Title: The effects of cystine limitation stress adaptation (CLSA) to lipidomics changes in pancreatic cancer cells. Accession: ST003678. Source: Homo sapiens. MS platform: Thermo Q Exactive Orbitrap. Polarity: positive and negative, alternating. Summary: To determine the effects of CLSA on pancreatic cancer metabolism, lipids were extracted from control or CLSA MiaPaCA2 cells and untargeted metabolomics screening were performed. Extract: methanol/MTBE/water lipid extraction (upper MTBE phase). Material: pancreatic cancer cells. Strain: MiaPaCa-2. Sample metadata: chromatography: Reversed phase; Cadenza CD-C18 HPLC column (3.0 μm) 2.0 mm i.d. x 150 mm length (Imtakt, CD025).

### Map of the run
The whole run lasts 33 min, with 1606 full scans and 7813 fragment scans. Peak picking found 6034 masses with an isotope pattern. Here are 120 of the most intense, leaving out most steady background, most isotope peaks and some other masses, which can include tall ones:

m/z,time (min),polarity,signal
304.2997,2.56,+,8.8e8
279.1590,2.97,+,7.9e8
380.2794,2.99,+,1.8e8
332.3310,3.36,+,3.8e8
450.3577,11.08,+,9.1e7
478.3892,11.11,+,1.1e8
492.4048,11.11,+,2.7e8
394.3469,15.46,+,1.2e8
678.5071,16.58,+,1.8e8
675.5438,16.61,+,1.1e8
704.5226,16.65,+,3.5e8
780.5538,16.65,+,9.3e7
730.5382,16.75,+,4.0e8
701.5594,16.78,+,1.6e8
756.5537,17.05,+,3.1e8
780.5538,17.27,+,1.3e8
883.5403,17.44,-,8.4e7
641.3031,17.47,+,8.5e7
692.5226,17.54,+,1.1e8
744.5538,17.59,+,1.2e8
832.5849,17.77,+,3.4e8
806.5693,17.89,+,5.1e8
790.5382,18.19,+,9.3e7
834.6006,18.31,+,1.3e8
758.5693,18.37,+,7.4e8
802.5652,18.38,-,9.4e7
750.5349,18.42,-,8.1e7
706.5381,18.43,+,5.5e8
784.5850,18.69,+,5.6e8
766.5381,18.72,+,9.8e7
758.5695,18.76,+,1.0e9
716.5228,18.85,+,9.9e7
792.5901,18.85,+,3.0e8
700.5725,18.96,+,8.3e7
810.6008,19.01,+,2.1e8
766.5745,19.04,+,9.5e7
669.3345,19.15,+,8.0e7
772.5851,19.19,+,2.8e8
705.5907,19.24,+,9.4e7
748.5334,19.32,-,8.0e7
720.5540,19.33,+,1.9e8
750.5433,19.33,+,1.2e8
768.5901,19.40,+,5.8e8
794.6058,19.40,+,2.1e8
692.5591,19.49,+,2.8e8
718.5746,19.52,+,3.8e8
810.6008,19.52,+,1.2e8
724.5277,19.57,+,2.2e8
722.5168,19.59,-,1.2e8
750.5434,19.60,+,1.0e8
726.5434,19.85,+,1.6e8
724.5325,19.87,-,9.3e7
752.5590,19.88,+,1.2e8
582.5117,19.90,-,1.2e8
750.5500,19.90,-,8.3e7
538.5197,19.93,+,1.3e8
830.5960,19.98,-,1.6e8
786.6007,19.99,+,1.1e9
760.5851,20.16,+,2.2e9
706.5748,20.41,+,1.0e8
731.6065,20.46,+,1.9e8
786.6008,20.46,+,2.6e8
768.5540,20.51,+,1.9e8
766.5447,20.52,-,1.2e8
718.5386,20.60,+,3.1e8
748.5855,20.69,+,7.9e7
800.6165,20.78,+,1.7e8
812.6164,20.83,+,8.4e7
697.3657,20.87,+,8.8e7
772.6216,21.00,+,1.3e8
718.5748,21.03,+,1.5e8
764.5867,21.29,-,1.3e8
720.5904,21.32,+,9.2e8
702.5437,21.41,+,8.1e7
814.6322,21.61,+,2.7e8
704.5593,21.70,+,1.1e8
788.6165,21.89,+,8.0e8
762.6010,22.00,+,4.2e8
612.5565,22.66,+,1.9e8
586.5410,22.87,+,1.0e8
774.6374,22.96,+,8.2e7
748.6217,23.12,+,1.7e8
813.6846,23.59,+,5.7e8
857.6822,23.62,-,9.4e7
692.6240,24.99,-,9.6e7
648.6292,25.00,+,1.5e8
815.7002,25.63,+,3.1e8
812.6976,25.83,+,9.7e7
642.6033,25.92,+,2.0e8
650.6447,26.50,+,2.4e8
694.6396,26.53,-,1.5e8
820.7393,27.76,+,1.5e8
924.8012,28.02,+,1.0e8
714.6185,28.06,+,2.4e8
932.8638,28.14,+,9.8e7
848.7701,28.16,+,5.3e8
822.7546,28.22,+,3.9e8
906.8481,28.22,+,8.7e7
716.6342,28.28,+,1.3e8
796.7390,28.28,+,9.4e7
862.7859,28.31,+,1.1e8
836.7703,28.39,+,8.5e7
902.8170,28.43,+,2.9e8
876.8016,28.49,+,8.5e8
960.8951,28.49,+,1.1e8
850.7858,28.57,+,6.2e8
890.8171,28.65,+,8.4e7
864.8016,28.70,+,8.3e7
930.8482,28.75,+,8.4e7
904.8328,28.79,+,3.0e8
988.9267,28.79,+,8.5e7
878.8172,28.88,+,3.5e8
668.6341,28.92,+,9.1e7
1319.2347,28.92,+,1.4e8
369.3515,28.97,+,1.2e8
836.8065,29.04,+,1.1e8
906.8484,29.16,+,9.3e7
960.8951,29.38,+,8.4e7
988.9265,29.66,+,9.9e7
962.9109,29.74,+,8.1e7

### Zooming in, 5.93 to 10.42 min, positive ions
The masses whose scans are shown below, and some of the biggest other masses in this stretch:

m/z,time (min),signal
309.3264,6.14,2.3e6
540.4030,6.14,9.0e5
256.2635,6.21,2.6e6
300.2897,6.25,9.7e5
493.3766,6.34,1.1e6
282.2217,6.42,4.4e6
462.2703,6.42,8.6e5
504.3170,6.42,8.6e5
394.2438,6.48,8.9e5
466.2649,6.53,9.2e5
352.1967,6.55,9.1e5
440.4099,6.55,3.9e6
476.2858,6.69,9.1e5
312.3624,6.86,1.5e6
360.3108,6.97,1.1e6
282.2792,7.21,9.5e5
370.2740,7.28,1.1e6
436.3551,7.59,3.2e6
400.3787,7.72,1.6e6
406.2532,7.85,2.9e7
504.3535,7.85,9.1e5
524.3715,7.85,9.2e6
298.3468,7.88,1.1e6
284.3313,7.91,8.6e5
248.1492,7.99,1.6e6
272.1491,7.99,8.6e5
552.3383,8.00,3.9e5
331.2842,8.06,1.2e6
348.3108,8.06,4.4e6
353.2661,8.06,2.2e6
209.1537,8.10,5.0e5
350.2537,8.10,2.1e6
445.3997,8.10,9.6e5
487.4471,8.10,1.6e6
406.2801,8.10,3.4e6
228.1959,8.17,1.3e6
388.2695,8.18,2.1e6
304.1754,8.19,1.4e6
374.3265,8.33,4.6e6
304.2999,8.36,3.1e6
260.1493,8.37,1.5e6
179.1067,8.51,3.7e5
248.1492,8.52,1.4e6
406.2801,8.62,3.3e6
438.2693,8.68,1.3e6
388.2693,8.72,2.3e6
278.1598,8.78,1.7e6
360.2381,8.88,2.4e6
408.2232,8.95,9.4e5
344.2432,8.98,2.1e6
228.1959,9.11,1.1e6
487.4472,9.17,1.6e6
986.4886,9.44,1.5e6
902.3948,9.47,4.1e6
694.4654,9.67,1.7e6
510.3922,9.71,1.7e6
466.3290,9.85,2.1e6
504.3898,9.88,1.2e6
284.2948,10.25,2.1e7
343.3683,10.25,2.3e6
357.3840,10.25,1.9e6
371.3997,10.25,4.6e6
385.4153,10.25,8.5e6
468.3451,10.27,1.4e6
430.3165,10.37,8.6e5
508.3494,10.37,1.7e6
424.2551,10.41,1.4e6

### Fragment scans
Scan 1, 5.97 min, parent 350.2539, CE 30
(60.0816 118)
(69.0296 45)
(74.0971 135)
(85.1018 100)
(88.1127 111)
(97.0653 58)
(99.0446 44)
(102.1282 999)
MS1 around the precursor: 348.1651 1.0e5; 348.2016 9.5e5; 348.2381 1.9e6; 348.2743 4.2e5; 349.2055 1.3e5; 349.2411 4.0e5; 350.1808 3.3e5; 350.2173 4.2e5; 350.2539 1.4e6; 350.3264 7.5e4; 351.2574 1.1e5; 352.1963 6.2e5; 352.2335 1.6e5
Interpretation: Ion formula probably C17H36NO6+.
Peak formulas, by exact mass:
  99.0446 = C5H7O2+
  97.0653 = C6H9O+
  85.1018 = C6H13+

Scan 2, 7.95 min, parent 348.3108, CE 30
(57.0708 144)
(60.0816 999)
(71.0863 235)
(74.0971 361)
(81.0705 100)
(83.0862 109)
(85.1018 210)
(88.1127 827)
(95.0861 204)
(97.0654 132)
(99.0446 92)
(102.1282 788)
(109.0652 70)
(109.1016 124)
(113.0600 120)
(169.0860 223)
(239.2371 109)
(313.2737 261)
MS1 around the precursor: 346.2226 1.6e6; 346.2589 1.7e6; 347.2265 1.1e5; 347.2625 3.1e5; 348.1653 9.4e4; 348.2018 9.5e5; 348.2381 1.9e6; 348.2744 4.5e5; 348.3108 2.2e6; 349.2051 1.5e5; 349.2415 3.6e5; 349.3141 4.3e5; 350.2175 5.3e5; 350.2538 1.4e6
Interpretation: Ion formula C19H42NO4+; adduct and structure open.
Peak formulas, by exact mass:
  313.2737 = C19H37O3+ (H2O + NH3 lost)
  239.2371 = C16H31O+
  113.0600 = C6H9O2+
  109.1016 = C8H13+
  109.0652 = C7H9O+
  99.0446 = C5H7O2+
  97.0654 = C6H9O+
  95.0861 = C7H11+
  85.1018 = C6H13+
  83.0862 = C6H11+
  81.0705 = C6H9+
  71.0863 = C5H11+
  57.0708 = C4H9+

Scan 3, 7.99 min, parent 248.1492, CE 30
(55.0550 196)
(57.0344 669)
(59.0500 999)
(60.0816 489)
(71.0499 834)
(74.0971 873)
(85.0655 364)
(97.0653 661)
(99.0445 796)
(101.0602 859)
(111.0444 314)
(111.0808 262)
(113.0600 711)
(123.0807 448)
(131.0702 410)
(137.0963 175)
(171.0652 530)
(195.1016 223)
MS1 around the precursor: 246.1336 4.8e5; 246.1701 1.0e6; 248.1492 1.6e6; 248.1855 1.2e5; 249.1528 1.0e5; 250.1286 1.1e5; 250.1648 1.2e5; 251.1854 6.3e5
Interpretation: Ion formula probably C11H22NO5+.
Peak formulas, by exact mass:
  195.1016 = C11H15O3+ (2 H2O + NH3 lost)
  171.0652 = C8H11O4+
  137.0963 = C9H13O+
  131.0702 = C6H11O3+
  123.0807 = C8H11O+
  113.0600 = C6H9O2+
  111.0808 = C7H11O+
  111.0444 = C6H7O2+
  101.0602 = C5H9O2+
  99.0445 = C5H7O2+
  97.0653 = C6H9O+
  85.0655 = C5H9O+
  71.0499 = C4H7O+
  59.0500 = C3H7O+
  57.0344 = C3H5O+
  55.0550 = C4H7+

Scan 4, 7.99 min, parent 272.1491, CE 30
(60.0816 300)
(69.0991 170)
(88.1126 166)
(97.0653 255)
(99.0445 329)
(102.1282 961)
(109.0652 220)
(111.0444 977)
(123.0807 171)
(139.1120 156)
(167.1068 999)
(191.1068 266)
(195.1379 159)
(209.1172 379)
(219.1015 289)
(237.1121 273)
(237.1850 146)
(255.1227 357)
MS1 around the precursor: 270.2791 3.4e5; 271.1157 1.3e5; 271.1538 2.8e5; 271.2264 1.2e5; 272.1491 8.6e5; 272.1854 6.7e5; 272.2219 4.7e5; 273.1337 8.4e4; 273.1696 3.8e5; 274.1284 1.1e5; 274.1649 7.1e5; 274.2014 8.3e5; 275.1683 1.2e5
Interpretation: Ion formula C13H22NO5+; adduct and structure open.
Peak formulas, by exact mass:
  255.1227 = C13H19O5+ (NH3 lost)
  237.1121 = C13H17O4+ (H2O + NH3 lost)
  219.1015 = C13H15O3+ (2 H2O + NH3 lost)
  209.1172 = C12H17O3+ (CH5NO2 lost)
  195.1379 = C12H19O2+ (CH3NO3 lost)
  191.1068 = C12H15O2+
  167.1068 = C10H15O2+
  139.1120 = C9H15O+
  123.0807 = C8H11O+
  111.0444 = C6H7O2+
  109.0652 = C7H9O+
  99.0445 = C5H7O2+
  97.0653 = C6H9O+

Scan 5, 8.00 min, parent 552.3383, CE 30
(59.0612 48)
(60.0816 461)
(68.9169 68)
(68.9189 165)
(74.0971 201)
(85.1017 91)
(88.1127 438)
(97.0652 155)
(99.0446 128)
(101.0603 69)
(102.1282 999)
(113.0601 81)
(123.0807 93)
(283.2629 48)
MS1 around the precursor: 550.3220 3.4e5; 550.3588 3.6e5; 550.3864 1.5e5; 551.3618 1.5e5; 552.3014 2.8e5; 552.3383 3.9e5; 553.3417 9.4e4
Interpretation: Fragments with one fitting formula: 123.0807 C8H11O+, 113.0601 C6H9O2+, 102.1282 C6H16N+, 101.0603 C5H9O2+, 99.0446 C5H7O2+, 97.0652 C6H9O+, 88.1127 C5H14N+, 85.1017 C6H13+, 74.0971 C4H12N+.

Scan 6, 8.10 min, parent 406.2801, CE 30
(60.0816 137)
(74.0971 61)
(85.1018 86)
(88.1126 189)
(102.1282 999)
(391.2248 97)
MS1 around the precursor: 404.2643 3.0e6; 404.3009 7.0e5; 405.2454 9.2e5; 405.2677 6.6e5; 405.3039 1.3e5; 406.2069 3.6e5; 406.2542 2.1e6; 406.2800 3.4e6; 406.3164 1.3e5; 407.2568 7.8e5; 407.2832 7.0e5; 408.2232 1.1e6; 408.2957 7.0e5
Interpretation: Ion formula probably C20H40NO7+. Another ion of the same compound would help confirm this.
Peak formulas, by exact mass:
  102.1282 = C6H16N+
  88.1126 = C5H14N+
  85.1018 = C6H13+
  74.0971 = C4H12N+
  60.0816 = C3H10N+

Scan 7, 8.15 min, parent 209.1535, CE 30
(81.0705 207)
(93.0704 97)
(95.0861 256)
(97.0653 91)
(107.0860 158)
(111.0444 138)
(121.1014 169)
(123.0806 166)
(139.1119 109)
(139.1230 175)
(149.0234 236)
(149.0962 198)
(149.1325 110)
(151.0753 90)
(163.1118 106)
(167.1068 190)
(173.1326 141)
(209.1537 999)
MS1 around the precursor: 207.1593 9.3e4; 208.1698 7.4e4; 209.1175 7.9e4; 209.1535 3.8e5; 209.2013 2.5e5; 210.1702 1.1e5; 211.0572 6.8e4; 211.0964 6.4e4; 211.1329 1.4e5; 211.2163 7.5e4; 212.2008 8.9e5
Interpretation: Ion formula C13H21O2+; adduct and structure open.
Peak formulas, by exact mass:
  209.1537 = C13H21O2+ precursor
  173.1326 = C13H17+ (2 H2O lost)
  167.1068 = C10H15O2+ (C3H6 lost)
  163.1118 = C11H15O+ (C2H6O lost)
  151.0753 = C9H11O2+ (C4H10 lost)
  149.1325 = C11H17+ (C2H4O2 lost)
  149.0962 = C10H13O+ (C3H8O lost)
  139.1119 = C9H15O+ (C4H6O lost)
  123.0806 = C8H11O+ (C5H10O lost)
  121.1014 = C9H13+ (C4H8O2 lost)
  111.0444 = C6H7O2+ (C7H14 lost)
  107.0860 = C8H11+
  97.0653 = C6H9O+
  95.0861 = C7H11+
  93.0704 = C7H9+
  81.0705 = C6H9+

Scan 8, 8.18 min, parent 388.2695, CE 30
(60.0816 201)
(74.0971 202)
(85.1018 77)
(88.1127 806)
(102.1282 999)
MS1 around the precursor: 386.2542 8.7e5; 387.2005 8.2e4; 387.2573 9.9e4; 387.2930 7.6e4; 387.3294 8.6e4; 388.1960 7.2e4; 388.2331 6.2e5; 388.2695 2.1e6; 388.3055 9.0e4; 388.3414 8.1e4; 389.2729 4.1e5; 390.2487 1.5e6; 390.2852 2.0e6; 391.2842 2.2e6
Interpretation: Ion formula probably C20H38NO6+.
Peak formulas, by exact mass:
  85.1018 = C6H13+

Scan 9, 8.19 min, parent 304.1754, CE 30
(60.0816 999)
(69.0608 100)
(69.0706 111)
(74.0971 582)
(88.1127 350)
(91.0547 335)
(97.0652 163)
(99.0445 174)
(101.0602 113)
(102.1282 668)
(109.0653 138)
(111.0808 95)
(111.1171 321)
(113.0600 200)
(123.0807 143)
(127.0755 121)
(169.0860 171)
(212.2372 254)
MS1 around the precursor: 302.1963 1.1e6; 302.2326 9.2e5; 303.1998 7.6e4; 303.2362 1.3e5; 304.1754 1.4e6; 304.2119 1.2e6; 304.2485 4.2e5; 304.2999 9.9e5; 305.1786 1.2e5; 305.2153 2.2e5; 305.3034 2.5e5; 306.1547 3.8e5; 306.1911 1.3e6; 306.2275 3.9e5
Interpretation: Ion formula probably C14H26NO6+. The spectrum may be mixed.
Peak formulas, by exact mass:
  169.0860 = C9H13O3+
  127.0755 = C7H11O2+
  123.0807 = C8H11O+
  113.0600 = C6H9O2+
  111.1171 = C8H15+
  111.0808 = C7H11O+
  109.0653 = C7H9O+
  101.0602 = C5H9O2+
  99.0445 = C5H7O2+
  97.0652 = C6H9O+
  91.0547 = C7H7+
  69.0706 = C5H9+

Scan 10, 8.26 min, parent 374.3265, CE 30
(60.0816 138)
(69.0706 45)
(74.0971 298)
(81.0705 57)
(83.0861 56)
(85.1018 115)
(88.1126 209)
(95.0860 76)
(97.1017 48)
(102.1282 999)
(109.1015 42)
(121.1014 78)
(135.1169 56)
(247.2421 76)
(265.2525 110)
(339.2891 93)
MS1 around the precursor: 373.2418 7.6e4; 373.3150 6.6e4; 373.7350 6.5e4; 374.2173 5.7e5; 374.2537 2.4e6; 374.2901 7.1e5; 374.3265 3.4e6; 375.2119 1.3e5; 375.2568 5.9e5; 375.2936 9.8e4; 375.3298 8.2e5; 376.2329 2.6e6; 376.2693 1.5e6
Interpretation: Ion formula C21H44NO4+; adduct and structure open.
Peak formulas, by exact mass:
  339.2891 = C21H39O3+ (H2O + NH3 lost)
  265.2525 = C18H33O+
  247.2421 = C18H31+
  135.1169 = C10H15+
  121.1014 = C9H13+
  109.1015 = C8H13+
  97.1017 = C7H13+
  95.0860 = C7H11+
  85.1018 = C6H13+
  83.0861 = C6H11+
  81.0705 = C6H9+
  69.0706 = C5H9+

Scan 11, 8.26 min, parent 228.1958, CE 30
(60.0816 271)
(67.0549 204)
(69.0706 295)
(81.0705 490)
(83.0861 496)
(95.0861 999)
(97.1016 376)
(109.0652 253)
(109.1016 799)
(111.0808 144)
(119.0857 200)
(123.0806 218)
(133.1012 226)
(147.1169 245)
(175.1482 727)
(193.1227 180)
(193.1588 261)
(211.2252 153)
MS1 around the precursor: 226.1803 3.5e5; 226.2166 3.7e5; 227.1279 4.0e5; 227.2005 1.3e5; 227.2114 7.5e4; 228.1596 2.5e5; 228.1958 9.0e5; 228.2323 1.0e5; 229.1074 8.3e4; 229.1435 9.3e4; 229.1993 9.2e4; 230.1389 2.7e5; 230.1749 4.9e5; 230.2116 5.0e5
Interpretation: Ion formula C13H26NO2+; adduct and structure open. Likely class: Fatty Acyls.
Peak formulas, by exact mass:
  193.1588 = C13H21O+ (H2O + NH3 lost)
  175.1482 = C13H19+ (2 H2O + NH3 lost)
  147.1169 = C11H15+
  133.1012 = C10H13+
  123.0806 = C8H11O+
  119.0857 = C9H11+
  111.0808 = C7H11O+
  109.1016 = C8H13+
  109.0652 = C7H9O+
  97.1016 = C7H13+
  95.0861 = C7H11+
  83.0861 = C6H11+
  81.0705 = C6H9+
  69.0706 = C5H9+
  67.0549 = C5H7+
  60.0816 = C3H10N+

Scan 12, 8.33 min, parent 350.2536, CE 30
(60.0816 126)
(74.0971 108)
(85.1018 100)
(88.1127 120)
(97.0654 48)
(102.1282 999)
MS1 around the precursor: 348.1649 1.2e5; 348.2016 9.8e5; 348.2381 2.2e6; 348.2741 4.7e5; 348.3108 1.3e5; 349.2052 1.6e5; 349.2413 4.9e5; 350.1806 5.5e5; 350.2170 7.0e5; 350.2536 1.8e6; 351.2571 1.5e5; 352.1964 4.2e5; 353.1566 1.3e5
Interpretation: Ion formula probably C17H36NO6+.
Peak formulas, by exact mass:
  97.0654 = C6H9O+
  85.1018 = C6H13+

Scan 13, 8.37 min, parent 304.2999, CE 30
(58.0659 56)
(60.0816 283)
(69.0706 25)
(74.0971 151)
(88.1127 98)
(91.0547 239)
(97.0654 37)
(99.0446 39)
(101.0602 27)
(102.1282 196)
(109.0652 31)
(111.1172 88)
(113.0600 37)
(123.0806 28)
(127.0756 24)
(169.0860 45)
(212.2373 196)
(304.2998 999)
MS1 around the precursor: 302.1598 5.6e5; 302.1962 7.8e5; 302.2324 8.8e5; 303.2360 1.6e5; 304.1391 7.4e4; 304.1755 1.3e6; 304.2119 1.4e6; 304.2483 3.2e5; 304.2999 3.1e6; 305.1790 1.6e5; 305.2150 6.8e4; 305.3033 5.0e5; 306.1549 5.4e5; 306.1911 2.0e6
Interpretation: Likely Benzododecinium, CCCCCCCCCCCC[N+](C)(C)Cc1ccccc1 or a close isomer (C21H38N, [M]+). The spectrum may be mixed.
Chance of each structure for C21H38N [M]+:
  35% Benzododecinium, CCCCCCCCCCCC[N+](C)(C)Cc1ccccc1
  65% not listed
Peak formulas, by exact mass:
  304.2998 = C21H38N+ precursor
  212.2373 = C14H30N+ (C7H8 lost)
  111.1172 = C8H15+
  102.1282 = C6H16N+
  91.0547 = C7H7+
  88.1127 = C5H14N+
  74.0971 = C4H12N+
  69.0706 = C5H9+
  60.0816 = C3H10N+
  58.0659 = C3H8N+

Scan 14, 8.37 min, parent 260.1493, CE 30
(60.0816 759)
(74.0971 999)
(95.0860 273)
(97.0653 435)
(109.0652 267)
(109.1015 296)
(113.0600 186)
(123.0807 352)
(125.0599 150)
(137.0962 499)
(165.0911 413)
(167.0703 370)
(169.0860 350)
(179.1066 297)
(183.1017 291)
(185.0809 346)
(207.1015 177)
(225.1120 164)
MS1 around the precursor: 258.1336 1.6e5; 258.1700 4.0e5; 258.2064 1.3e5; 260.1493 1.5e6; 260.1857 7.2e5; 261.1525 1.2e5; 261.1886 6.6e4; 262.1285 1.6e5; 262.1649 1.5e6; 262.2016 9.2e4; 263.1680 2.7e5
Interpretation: Ion formula C12H22NO5+; adduct and structure open.
Peak formulas, by exact mass:
  225.1120 = C12H17O4+ (H2O + NH3 lost)
  207.1015 = C12H15O3+ (2 H2O + NH3 lost)
  185.0809 = C9H13O4+ (C3H9NO lost)
  183.1017 = C10H15O3+ (C2H7NO2 lost)
  179.1066 = C11H15O2+
  169.0860 = C9H13O3+ (C3H9NO2 lost)
  167.0703 = C9H11O3+
  165.0911 = C10H13O2+
  137.0962 = C9H13O+
  125.0599 = C7H9O2+
  123.0807 = C8H11O+
  113.0600 = C6H9O2+
  109.1015 = C8H13+
  109.0652 = C7H9O+
  97.0653 = C6H9O+
  95.0860 = C7H11+

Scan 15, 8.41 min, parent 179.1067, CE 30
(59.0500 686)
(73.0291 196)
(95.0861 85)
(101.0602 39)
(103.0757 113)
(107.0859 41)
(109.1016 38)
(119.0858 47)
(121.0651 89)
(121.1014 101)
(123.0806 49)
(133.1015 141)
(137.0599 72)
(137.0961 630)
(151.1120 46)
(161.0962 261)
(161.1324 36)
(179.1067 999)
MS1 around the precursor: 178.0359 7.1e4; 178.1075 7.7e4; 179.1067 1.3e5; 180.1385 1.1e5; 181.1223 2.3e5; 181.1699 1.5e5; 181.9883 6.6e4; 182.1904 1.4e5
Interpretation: C11H15O2+; most likely C11H14O2 as [M+H]+. No structure assigned.
Peak formulas, by exact mass:
  179.1067 = C11H15O2+ precursor
  161.0962 = C11H13O+ (H2O lost)
  151.1120 = C10H15O+ (CO lost)
  137.0961 = C9H13O+ (C2H2O lost)
  137.0599 = C8H9O2+ (C3H6 lost)
  133.1015 = C10H13+ (CH2O2 lost)
  123.0806 = C8H11O+ (C3H4O lost)
  121.1014 = C9H13+ (C2H2O2 lost)
  121.0651 = C8H9O+ (C3H6O lost)
  119.0858 = C9H11+ (C2H4O2 lost)
  109.1016 = C8H13+ (C3H2O2 lost)
  107.0859 = C8H11+ (C3H4O2 lost)
  103.0757 = C5H11O2+ (C6H4 lost)
  101.0602 = C5H9O2+ (C6H6 lost)
  95.0861 = C7H11+ (C4H4O2 lost)
  73.0291 = C3H5O2+
  59.0500 = C3H7O+

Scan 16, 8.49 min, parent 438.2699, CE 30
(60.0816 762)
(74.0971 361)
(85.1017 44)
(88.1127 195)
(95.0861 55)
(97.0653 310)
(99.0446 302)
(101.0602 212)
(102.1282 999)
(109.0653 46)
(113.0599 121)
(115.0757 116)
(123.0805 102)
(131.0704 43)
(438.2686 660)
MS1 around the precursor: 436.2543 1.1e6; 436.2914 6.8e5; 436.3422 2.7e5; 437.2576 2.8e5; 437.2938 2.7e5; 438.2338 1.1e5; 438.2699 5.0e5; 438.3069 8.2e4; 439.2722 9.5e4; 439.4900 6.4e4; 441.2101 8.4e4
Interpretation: Fragments with one fitting formula: 123.0805 C8H11O+, 115.0757 C6H11O2+, 113.0599 C6H9O2+, 102.1282 C6H16N+, 101.0602 C5H9O2+, 99.0446 C5H7O2+, 97.0653 C6H9O+, 95.0861 C7H11+, 88.1127 C5H14N+, 74.0971 C4H12N+.

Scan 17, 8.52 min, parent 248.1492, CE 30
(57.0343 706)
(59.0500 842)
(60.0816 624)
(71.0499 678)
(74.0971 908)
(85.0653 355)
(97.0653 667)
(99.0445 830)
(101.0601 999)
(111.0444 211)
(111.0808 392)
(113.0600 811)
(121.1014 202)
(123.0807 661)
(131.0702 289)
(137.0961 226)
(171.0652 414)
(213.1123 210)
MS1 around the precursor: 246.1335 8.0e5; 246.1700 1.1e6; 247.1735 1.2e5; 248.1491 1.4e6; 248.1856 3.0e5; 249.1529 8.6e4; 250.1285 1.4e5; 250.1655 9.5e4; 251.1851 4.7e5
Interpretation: Ion formula probably C11H22NO5+.
Peak formulas, by exact mass:
  213.1123 = C11H17O4+ (H2O + NH3 lost)
  171.0652 = C8H11O4+
  137.0961 = C9H13O+
  131.0702 = C6H11O3+
  123.0807 = C8H11O+
  121.1014 = C9H13+
  113.0600 = C6H9O2+
  111.0808 = C7H11O+
  111.0444 = C6H7O2+
  101.0601 = C5H9O2+
  99.0445 = C5H7O2+
  97.0653 = C6H9O+
  85.0653 = C5H9O+
  71.0499 = C4H7O+
  59.0500 = C3H7O+
  57.0343 = C3H5O+

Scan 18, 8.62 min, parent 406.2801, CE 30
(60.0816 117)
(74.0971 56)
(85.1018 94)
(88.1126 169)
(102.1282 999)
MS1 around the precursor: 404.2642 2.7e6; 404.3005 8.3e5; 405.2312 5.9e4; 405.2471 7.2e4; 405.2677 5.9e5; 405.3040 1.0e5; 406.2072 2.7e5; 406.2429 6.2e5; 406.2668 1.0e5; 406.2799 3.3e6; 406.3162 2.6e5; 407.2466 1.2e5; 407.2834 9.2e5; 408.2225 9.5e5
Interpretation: Ion formula probably C20H40NO7+. Another ion of the same compound would help confirm this.
Peak formulas, by exact mass:
  102.1282 = C6H16N+
  88.1126 = C5H14N+
  85.1018 = C6H13+
  74.0971 = C4H12N+
  60.0816 = C3H10N+

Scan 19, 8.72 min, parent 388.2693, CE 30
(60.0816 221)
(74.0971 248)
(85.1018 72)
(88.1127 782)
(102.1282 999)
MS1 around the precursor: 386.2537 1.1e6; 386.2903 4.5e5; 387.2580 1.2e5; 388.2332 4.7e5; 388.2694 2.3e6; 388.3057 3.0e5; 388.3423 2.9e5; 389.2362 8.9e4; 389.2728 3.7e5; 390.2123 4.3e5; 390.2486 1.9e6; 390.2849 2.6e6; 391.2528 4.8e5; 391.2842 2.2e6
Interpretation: Ion formula probably C20H38NO6+.
Peak formulas, by exact mass:
  85.1018 = C6H13+

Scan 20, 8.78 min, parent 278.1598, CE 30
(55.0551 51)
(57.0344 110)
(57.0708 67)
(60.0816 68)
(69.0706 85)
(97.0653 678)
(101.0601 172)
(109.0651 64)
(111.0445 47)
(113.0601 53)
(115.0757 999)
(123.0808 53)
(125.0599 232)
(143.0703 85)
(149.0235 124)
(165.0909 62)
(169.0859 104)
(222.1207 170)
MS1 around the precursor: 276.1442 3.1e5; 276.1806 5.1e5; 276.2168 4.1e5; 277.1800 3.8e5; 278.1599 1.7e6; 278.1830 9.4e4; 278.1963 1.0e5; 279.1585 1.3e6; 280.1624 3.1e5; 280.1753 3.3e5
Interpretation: C12H24NO6+; most likely C12H20O6 as [M+NH4]+. No structure assigned.
Peak formulas, by exact mass:
  169.0859 = C9H13O3+
  165.0909 = C10H13O2+
  149.0235 = C8H5O3+
  143.0703 = C7H11O3+
  125.0599 = C7H9O2+
  123.0808 = C8H11O+
  115.0757 = C6H11O2+
  113.0601 = C6H9O2+
  111.0445 = C6H7O2+
  109.0651 = C7H9O+
  101.0601 = C5H9O2+
  97.0653 = C6H9O+
  69.0706 = C5H9+
  57.0708 = C4H9+
  57.0344 = C3H5O+
  55.0551 = C4H7+

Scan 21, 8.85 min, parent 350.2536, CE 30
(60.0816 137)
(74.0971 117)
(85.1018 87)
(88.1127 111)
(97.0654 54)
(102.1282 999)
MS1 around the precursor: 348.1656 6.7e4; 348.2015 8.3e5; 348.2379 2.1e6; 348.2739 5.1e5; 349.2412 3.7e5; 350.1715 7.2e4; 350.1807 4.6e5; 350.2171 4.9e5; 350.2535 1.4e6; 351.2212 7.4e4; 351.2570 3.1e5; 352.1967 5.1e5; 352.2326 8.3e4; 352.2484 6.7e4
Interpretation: Ion formula probably C17H36NO6+.
Peak formulas, by exact mass:
  97.0654 = C6H9O+
  85.1018 = C6H13+

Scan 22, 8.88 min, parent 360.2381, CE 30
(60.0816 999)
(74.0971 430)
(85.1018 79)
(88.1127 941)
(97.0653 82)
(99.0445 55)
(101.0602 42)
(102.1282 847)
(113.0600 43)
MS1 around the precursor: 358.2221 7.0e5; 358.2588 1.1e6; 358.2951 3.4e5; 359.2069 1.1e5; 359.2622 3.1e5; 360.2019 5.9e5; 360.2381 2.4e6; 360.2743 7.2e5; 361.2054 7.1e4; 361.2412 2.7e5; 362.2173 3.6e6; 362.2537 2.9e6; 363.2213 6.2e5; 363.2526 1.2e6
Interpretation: Ion formula probably C18H34NO6+. The call may need more than this one scan.
Peak formulas, by exact mass:
  113.0600 = C6H9O2+
  102.1282 = C6H16N+
  101.0602 = C5H9O2+
  99.0445 = C5H7O2+
  97.0653 = C6H9O+
  88.1127 = C5H14N+
  85.1018 = C6H13+
  74.0971 = C4H12N+
  60.0816 = C3H10N+

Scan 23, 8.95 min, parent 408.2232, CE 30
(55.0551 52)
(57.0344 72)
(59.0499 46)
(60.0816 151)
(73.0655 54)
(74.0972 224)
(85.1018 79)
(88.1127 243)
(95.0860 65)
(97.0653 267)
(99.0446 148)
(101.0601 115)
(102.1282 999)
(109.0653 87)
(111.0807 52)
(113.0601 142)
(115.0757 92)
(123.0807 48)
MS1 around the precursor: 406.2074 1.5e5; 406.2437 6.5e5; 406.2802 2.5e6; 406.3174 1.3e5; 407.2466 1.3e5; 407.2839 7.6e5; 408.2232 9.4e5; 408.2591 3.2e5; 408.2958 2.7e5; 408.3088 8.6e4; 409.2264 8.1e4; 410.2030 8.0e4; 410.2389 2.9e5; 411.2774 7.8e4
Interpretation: Ion formula probably C18H34NO9+.
Peak formulas, by exact mass:
  123.0807 = C8H11O+
  115.0757 = C6H11O2+
  113.0601 = C6H9O2+
  111.0807 = C7H11O+
  109.0653 = C7H9O+
  101.0601 = C5H9O2+
  99.0446 = C5H7O2+
  97.0653 = C6H9O+
  95.0860 = C7H11+
  85.1018 = C6H13+
  73.0655 = C4H9O+
  59.0499 = C3H7O+
  57.0344 = C3H5O+
  55.0551 = C4H7+

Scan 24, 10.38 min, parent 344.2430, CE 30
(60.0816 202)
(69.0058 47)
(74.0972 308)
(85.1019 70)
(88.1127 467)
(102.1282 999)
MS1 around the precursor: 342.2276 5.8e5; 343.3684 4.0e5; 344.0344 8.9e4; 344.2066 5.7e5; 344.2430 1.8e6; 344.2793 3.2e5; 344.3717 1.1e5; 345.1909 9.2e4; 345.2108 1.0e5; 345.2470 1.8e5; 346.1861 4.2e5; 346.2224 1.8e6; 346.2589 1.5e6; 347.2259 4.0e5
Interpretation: Ion formula probably C18H34NO5+.
Peak formulas, by exact mass:
  102.1282 = C6H16N+
  88.1127 = C5H14N+
  85.1019 = C6H13+
  74.0972 = C4H12N+
  60.0816 = C3H10N+

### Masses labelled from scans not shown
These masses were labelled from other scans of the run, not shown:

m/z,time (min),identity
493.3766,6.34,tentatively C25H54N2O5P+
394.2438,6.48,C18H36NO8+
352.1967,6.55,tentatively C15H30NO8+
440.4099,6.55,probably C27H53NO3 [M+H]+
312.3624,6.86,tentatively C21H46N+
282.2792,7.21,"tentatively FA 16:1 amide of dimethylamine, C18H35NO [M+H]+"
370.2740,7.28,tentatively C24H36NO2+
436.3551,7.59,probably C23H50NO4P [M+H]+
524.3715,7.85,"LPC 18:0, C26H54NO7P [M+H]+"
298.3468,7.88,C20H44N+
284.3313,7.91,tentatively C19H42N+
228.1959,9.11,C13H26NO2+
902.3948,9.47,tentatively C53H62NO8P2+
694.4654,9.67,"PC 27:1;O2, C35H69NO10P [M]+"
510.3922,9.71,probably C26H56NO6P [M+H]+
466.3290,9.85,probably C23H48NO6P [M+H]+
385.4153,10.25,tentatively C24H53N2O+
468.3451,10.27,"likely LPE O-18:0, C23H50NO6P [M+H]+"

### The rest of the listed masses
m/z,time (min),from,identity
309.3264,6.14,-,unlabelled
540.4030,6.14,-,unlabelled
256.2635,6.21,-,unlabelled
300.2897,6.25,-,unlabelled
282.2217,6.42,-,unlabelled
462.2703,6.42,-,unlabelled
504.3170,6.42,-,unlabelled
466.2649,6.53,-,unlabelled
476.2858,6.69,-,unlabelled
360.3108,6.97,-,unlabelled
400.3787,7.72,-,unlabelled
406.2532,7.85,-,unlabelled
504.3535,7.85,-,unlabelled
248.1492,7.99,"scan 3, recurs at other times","tentatively C11H22NO5+ (perhaps background, or a peak's tail)"
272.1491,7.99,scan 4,C13H22NO5+
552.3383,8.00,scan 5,unlabelled
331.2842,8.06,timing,probably [M+H]+ of the molecule that gives 348.3108 (C19H38O4)
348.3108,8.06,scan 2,"C19H42NO4+, which with 331.2842 and 353.2661 fits [M+NH4]+ of C19H38O4"
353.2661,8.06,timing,probably [M+Na]+ of the molecule that gives 348.3108 (C19H38O4)
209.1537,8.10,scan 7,C13H21O2+
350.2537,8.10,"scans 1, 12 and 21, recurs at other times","tentatively C17H36NO6+ (perhaps background, or a peak's tail)"
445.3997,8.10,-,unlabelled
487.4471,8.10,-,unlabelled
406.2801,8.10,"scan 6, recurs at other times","tentatively C20H40NO7+ (perhaps background, or a peak's tail)"
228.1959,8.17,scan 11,C13H26NO2+
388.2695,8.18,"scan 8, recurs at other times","tentatively C20H38NO6+ (perhaps background, or a peak's tail)"
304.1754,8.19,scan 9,tentatively C14H26NO6+ (the spectrum may be mixed)
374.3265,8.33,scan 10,C21H44NO4+
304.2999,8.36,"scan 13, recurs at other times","likely Benzododecinium or an isomer, C21H38N [M]+ (the spectrum may be mixed), usually a lab contaminant (perhaps background, or a peak's tail)"
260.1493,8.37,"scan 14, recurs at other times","C12H22NO5+ (perhaps background, or a peak's tail)"
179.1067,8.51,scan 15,probably C11H14O2 [M+H]+
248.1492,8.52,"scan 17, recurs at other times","tentatively C11H22NO5+ (perhaps background, or a peak's tail)"
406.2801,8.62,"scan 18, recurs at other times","tentatively C20H40NO7+ (perhaps background, or a peak's tail)"
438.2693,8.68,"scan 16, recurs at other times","unlabelled (perhaps background, or a peak's tail)"
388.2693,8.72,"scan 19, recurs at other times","tentatively C20H38NO6+ (perhaps background, or a peak's tail)"
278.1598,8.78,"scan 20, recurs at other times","probably C12H20O6 [M+NH4]+ (perhaps background, or a peak's tail)"
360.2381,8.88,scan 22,tentatively C18H34NO6+
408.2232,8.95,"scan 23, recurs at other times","tentatively C18H34NO9+ (perhaps background, or a peak's tail)"
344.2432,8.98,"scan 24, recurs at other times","tentatively C18H34NO5+ (perhaps background, or a peak's tail)"
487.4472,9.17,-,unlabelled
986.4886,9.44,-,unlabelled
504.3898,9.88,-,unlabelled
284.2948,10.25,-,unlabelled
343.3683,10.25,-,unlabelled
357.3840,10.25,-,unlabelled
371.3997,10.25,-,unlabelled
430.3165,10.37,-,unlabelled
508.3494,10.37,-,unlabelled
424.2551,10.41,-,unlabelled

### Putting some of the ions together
- At 8.06 min, 3 masses probably come from one molecule, C19H38O4: 348.3108 [M+NH4]+, 331.2842 [M+H]+ and 353.2661 [M+Na]+.